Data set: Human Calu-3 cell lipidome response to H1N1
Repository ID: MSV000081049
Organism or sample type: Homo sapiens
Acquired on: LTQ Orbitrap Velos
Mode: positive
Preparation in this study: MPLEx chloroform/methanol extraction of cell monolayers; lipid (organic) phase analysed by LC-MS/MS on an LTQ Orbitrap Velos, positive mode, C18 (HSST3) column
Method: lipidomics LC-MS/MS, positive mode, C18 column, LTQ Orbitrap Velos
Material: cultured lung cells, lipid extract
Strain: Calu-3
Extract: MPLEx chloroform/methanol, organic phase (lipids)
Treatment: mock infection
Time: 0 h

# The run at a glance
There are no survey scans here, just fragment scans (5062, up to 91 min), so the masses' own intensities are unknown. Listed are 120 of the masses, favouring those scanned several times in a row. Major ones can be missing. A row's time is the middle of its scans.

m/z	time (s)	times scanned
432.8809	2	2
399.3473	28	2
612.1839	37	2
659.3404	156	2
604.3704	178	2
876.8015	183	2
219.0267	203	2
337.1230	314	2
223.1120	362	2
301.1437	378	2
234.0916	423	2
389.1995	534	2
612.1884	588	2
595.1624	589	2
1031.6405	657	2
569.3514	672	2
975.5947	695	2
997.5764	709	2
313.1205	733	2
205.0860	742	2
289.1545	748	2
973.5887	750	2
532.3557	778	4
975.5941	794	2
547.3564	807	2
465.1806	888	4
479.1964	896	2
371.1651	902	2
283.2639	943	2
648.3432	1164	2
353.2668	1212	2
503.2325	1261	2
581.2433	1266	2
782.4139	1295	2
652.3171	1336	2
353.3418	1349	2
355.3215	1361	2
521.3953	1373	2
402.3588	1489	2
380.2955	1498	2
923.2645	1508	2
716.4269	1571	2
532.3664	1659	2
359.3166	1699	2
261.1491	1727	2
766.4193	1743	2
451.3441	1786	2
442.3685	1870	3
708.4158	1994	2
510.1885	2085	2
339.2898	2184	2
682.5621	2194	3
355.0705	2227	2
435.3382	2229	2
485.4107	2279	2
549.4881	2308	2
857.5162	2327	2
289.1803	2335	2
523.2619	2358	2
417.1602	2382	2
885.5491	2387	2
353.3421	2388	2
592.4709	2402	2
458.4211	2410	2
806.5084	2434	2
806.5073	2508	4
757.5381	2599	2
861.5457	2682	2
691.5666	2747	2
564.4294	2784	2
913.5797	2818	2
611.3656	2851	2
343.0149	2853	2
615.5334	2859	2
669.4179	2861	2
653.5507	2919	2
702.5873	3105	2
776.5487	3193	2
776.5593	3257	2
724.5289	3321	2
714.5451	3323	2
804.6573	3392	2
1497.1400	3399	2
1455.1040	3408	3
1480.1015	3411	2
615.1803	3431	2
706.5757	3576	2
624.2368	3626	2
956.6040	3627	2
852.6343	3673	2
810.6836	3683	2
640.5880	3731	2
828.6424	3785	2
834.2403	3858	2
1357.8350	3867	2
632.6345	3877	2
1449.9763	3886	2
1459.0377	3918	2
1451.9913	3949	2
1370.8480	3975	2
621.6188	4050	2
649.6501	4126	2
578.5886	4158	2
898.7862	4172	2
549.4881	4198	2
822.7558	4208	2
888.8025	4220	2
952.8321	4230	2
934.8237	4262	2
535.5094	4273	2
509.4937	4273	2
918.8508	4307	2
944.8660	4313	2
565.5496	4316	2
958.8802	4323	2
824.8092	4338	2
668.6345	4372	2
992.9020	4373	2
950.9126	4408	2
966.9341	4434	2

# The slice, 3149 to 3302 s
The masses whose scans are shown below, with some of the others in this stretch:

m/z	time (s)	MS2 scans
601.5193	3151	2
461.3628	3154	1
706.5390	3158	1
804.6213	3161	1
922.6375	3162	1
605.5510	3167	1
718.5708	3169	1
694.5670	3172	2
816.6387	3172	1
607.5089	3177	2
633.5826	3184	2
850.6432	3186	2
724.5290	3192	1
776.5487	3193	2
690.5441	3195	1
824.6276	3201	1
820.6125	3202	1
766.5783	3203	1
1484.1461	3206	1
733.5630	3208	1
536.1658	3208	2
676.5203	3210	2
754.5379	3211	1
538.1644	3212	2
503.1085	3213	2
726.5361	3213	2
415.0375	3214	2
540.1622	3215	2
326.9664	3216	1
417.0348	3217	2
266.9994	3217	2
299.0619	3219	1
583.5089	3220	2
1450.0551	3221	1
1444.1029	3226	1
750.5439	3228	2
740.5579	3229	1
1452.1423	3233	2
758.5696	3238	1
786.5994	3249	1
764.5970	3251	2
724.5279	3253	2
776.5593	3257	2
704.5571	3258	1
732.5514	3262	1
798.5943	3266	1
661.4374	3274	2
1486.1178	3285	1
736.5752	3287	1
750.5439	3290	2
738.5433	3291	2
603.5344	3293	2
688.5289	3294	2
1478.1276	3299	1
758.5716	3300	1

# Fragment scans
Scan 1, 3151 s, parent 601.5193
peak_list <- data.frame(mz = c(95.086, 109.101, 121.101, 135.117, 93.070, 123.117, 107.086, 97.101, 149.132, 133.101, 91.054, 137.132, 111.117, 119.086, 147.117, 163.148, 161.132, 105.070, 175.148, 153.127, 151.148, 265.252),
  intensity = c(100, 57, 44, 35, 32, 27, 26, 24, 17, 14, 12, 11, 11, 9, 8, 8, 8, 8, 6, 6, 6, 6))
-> C39H69O4+; most likely C39H70O5 as [M+H-H2O]+. No structure assigned. Estimated probability 0.83.
Peaks:
  91.054: C7H7+
  93.070: C7H9+
  95.086: C7H11+
  97.101: C7H13+
  105.070: C8H9+
  107.086: C8H11+
  109.101: C8H13+
  111.117: C8H15+
  119.086: C9H11+
  121.101: C9H13+
  123.117: C9H15+
  133.101: C10H13+
  135.117: C10H15+
  137.132: C10H17+
  147.117: C11H15+
  149.132: C11H17+
  151.148: C11H19+
  153.127: C10H17O+
  161.132: C12H17+
  163.148: C12H19+
  175.148: C13H19+
  265.252: C18H33O+

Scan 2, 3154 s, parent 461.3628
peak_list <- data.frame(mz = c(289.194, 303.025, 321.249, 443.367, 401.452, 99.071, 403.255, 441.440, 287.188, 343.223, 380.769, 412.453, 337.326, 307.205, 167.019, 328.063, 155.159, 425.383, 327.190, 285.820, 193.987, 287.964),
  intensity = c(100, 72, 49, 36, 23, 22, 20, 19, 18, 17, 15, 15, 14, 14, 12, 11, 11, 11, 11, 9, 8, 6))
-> Ion formula probably C29H49O4+. This scan alone may not settle the call.

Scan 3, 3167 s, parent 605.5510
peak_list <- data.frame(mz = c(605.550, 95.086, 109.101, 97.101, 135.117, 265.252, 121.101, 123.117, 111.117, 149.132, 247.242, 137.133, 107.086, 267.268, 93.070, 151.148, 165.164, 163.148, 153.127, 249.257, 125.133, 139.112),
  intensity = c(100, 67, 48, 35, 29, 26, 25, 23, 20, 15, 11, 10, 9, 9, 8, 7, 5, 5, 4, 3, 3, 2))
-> C39H73O4+; most likely C39H74O5 as [M+H-H2O]+. No structure assigned. Estimated probability 0.95.
Peaks:
  93.070: C7H9+
  95.086: C7H11+
  97.101: C7H13+
  107.086: C8H11+
  109.101: C8H13+
  111.117: C8H15+
  121.101: C9H13+
  123.117: C9H15+
  125.133: C9H17+
  135.117: C10H15+
  137.133: C10H17+
  149.132: C11H17+
  151.148: C11H19+
  153.127: C10H17O+
  163.148: C12H19+
  165.164: C12H21+
  247.242: C18H31+
  249.257: C18H33+
  265.252: C18H33O+
  267.268: C18H35O+
  605.550: precursor

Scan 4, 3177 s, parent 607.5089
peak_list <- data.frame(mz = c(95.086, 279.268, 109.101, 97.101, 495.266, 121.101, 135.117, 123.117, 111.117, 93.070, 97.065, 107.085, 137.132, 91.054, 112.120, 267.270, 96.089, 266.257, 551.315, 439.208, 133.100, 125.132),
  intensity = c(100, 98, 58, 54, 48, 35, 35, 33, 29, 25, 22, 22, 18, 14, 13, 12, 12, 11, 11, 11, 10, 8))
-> Ion formula probably C41H67O3+.
Peaks:
  91.054: C7H7+
  93.070: C7H9+
  95.086: C7H11+
  97.065: C6H9O+
  97.101: C7H13+
  107.085: C8H11+
  109.101: C8H13+
  111.117: C8H15+
  121.101: C9H13+
  123.117: C9H15+
  125.132: C9H17+
  133.100: C10H13+
  135.117: C10H15+
  137.132: C10H17+
  279.268: C19H35O+

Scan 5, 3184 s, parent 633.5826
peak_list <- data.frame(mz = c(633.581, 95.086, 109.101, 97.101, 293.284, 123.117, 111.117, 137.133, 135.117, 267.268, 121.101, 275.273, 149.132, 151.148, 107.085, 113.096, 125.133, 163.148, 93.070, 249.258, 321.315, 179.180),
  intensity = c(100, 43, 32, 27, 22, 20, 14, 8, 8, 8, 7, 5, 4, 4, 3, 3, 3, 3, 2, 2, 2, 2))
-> Ion formula probably C41H77O4+. Estimated probability 0.81.
Peaks:
  93.070: C7H9+
  95.086: C7H11+
  97.101: C7H13+
  107.085: C8H11+
  109.101: C8H13+
  111.117: C8H15+
  113.096: C7H13O+
  121.101: C9H13+
  123.117: C9H15+
  125.133: C9H17+
  135.117: C10H15+
  137.133: C10H17+
  149.132: C11H17+
  151.148: C11H19+
  163.148: C12H19+
  179.180: C13H23+
  249.258: C18H33+
  267.268: C18H35O+
  275.273: C20H35+
  293.284: C20H37O+
  321.315: C22H41O+
  633.581: precursor

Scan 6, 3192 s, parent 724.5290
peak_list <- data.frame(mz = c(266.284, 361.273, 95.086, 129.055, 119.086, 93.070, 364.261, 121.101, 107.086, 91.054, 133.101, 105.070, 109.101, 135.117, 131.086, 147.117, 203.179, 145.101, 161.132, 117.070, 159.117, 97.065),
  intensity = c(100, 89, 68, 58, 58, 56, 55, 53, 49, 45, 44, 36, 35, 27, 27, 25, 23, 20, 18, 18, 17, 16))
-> Composition C41H75NO7P+; not identified further. Estimated probability 1.00. Likely class: Glycerophospholipids.
Peaks:
  91.054: C7H7+
  93.070: C7H9+
  95.086: C7H11+
  97.065: C6H9O+
  105.070: C8H9+
  107.086: C8H11+
  109.101: C8H13+
  117.070: C9H9+
  119.086: C9H11+
  121.101: C9H13+
  129.055: C6H9O3+
  131.086: C10H11+
  133.101: C10H13+
  135.117: C10H15+
  145.101: C11H13+
  147.117: C11H15+
  159.117: C12H15+
  161.132: C12H17+
  203.179: C15H23+
  266.284: C18H36N+
  361.273: C23H37O3+
  364.261: C18H39NO4P+

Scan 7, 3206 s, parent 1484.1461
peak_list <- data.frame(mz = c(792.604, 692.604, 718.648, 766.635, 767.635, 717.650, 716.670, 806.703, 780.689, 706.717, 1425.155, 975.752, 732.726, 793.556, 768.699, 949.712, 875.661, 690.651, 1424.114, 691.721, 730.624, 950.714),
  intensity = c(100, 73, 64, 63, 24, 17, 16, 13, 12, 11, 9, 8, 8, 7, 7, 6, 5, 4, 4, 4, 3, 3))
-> Ion formula probably C84H161N2O14P2+. Another ion of the same compound would help confirm this. Some main peaks are unassigned, so the spectrum may be mixed.

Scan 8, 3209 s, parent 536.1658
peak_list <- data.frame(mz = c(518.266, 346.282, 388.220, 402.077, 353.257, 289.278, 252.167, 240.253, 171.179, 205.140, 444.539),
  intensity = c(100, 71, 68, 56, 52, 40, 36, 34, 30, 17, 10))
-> Likely siloxane background ion. This scan alone may not settle the call. Estimated probability 0.93.

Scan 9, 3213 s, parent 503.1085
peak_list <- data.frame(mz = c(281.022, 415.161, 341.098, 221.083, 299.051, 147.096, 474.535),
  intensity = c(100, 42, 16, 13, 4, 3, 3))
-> Likely siloxane background ion. This scan alone may not settle the call. Estimated probability 0.93.

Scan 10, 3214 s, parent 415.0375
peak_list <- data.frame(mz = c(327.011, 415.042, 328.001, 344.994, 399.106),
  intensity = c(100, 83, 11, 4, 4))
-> Likely inorganic or metal-containing ion. This scan alone may not settle the call. Estimated probability 0.78.

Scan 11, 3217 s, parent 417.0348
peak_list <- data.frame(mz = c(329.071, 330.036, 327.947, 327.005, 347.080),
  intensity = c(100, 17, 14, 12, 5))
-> Likely inorganic or metal-containing ion. This scan alone may not settle the call. Estimated probability 0.78.

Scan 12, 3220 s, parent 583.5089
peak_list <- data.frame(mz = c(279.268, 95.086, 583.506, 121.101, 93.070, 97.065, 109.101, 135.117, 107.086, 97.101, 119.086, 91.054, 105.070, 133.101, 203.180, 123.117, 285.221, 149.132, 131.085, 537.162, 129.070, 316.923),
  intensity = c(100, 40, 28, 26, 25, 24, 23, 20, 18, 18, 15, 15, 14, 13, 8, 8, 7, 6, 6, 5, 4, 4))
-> Ion formula probably C39H67O3+. Estimated probability 0.51.
Peaks:
  91.054: C7H7+
  93.070: C7H9+
  95.086: C7H11+
  97.065: C6H9O+
  97.101: C7H13+
  105.070: C8H9+
  107.086: C8H11+
  109.101: C8H13+
  119.086: C9H11+
  121.101: C9H13+
  123.117: C9H15+
  129.070: C10H9+
  131.085: C10H11+
  133.101: C10H13+
  135.117: C10H15+
  149.132: C11H17+
  203.180: C15H23+
  279.268: C19H35O+
  285.221: C20H29O+
  583.506: precursor

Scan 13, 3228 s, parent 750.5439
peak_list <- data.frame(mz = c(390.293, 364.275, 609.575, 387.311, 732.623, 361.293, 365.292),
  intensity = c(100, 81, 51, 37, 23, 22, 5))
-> Composition C43H77NO7P+; not identified further. This scan alone may not settle the call. Estimated probability 0.95.

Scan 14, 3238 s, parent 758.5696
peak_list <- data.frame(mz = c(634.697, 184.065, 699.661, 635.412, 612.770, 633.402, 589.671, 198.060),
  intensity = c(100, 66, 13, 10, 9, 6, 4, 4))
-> Ion formula probably C42H81NO8P+. Some main peaks are unassigned, so the spectrum may be mixed.

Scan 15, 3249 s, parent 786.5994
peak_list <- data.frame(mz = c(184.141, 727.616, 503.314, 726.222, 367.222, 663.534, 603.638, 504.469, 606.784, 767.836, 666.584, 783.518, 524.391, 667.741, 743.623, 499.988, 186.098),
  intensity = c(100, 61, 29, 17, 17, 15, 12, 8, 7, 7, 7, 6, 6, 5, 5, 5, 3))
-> Ion formula probably C44H85NO8P+. Some main peaks are unassigned, so the spectrum may be mixed.

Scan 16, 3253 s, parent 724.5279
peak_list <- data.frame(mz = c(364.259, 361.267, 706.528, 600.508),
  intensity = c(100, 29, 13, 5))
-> Composition C41H75NO7P+; not identified further.

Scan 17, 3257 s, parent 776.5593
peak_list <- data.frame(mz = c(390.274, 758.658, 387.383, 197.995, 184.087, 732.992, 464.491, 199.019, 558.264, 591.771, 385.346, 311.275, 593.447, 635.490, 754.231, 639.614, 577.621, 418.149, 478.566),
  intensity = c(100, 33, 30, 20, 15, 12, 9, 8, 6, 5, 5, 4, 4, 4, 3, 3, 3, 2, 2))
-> Ion formula probably C45H79NO7P+.

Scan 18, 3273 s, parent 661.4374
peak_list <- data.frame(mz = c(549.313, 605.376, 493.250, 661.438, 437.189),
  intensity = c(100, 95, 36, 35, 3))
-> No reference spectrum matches. Formula candidates: C31H65O14+ 0.50; C42H62O4P+ 0.18. Precursor loses C4H8 to 605.376.

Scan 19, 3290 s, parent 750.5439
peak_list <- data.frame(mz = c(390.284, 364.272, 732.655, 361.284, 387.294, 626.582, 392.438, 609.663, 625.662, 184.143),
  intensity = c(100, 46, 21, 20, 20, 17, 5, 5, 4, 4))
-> Ion formula probably C43H77NO7P+.

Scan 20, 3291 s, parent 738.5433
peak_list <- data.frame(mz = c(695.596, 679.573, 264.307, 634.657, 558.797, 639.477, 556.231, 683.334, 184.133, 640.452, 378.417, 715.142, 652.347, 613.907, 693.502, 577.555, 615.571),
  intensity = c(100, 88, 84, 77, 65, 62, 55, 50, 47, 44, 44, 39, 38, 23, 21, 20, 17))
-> Ion formula probably C42H77NO7P+.

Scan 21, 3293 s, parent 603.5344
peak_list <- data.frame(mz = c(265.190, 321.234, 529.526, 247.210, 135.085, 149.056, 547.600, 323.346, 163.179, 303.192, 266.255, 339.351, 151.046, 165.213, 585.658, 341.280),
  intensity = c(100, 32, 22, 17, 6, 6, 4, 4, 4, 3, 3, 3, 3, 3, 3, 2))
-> Ion formula probably C39H71O4+.

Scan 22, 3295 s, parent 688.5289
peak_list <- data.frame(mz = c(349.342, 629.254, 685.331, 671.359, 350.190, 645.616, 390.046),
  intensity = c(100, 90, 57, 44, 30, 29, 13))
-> Composition C38H75NO7P+; not identified further. This scan alone may not settle the call.

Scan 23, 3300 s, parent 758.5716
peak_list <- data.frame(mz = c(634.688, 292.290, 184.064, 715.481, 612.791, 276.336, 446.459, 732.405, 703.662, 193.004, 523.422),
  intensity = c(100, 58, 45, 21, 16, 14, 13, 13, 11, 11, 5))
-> Ion formula probably C42H81NO8P+. Some main peaks are unassigned, so the spectrum may be mixed.

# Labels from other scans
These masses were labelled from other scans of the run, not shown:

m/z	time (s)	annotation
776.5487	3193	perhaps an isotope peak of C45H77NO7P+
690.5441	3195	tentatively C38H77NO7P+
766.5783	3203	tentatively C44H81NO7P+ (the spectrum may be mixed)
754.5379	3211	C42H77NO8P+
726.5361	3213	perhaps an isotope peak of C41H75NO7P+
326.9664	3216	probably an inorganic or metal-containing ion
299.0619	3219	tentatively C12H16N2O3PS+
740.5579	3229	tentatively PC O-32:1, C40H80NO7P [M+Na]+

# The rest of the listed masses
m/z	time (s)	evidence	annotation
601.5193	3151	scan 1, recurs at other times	probably C39H70O5 [M+H-H2O]+ (perhaps background, or a peak's tail)
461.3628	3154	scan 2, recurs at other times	tentatively C29H49O4+ (perhaps background, or a peak's tail)
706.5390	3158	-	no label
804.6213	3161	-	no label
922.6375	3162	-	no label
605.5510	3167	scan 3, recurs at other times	probably C39H74O5 [M+H-H2O]+ (perhaps background, or a peak's tail)
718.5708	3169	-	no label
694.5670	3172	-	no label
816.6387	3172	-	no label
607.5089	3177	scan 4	tentatively C41H67O3+
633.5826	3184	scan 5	tentatively C41H77O4+
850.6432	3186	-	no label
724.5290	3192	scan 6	C41H75NO7P+
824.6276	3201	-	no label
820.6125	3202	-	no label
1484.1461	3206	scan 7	tentatively C84H161N2O14P2+ (the spectrum may be mixed)
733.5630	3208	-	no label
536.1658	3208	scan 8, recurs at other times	probably a siloxane background ion (perhaps background, or a peak's tail)
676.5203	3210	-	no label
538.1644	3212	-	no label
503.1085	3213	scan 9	probably a siloxane background ion
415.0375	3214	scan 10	probably an inorganic or metal-containing ion
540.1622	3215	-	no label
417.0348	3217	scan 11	probably an inorganic or metal-containing ion
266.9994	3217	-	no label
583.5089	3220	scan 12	tentatively C39H67O3+
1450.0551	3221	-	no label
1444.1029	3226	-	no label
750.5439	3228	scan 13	probably C43H77NO7P+
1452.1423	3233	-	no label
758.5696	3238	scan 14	tentatively C42H81NO8P+ (the spectrum may be mixed)
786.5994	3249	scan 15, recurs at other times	tentatively C44H85NO8P+ (the spectrum may be mixed) (perhaps background, or a peak's tail)
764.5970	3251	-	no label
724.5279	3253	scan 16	probably C41H75NO7P+
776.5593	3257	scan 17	tentatively C45H79NO7P+
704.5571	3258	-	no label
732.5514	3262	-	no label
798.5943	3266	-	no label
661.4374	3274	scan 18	no label
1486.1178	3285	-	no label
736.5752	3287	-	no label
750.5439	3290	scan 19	tentatively C43H77NO7P+
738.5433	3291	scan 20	tentatively C42H77NO7P+
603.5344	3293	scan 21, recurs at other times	tentatively C39H71O4+ (perhaps background, or a peak's tail)
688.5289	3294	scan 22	probably C38H75NO7P+
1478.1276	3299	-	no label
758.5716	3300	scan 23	tentatively C42H81NO8P+ (the spectrum may be mixed)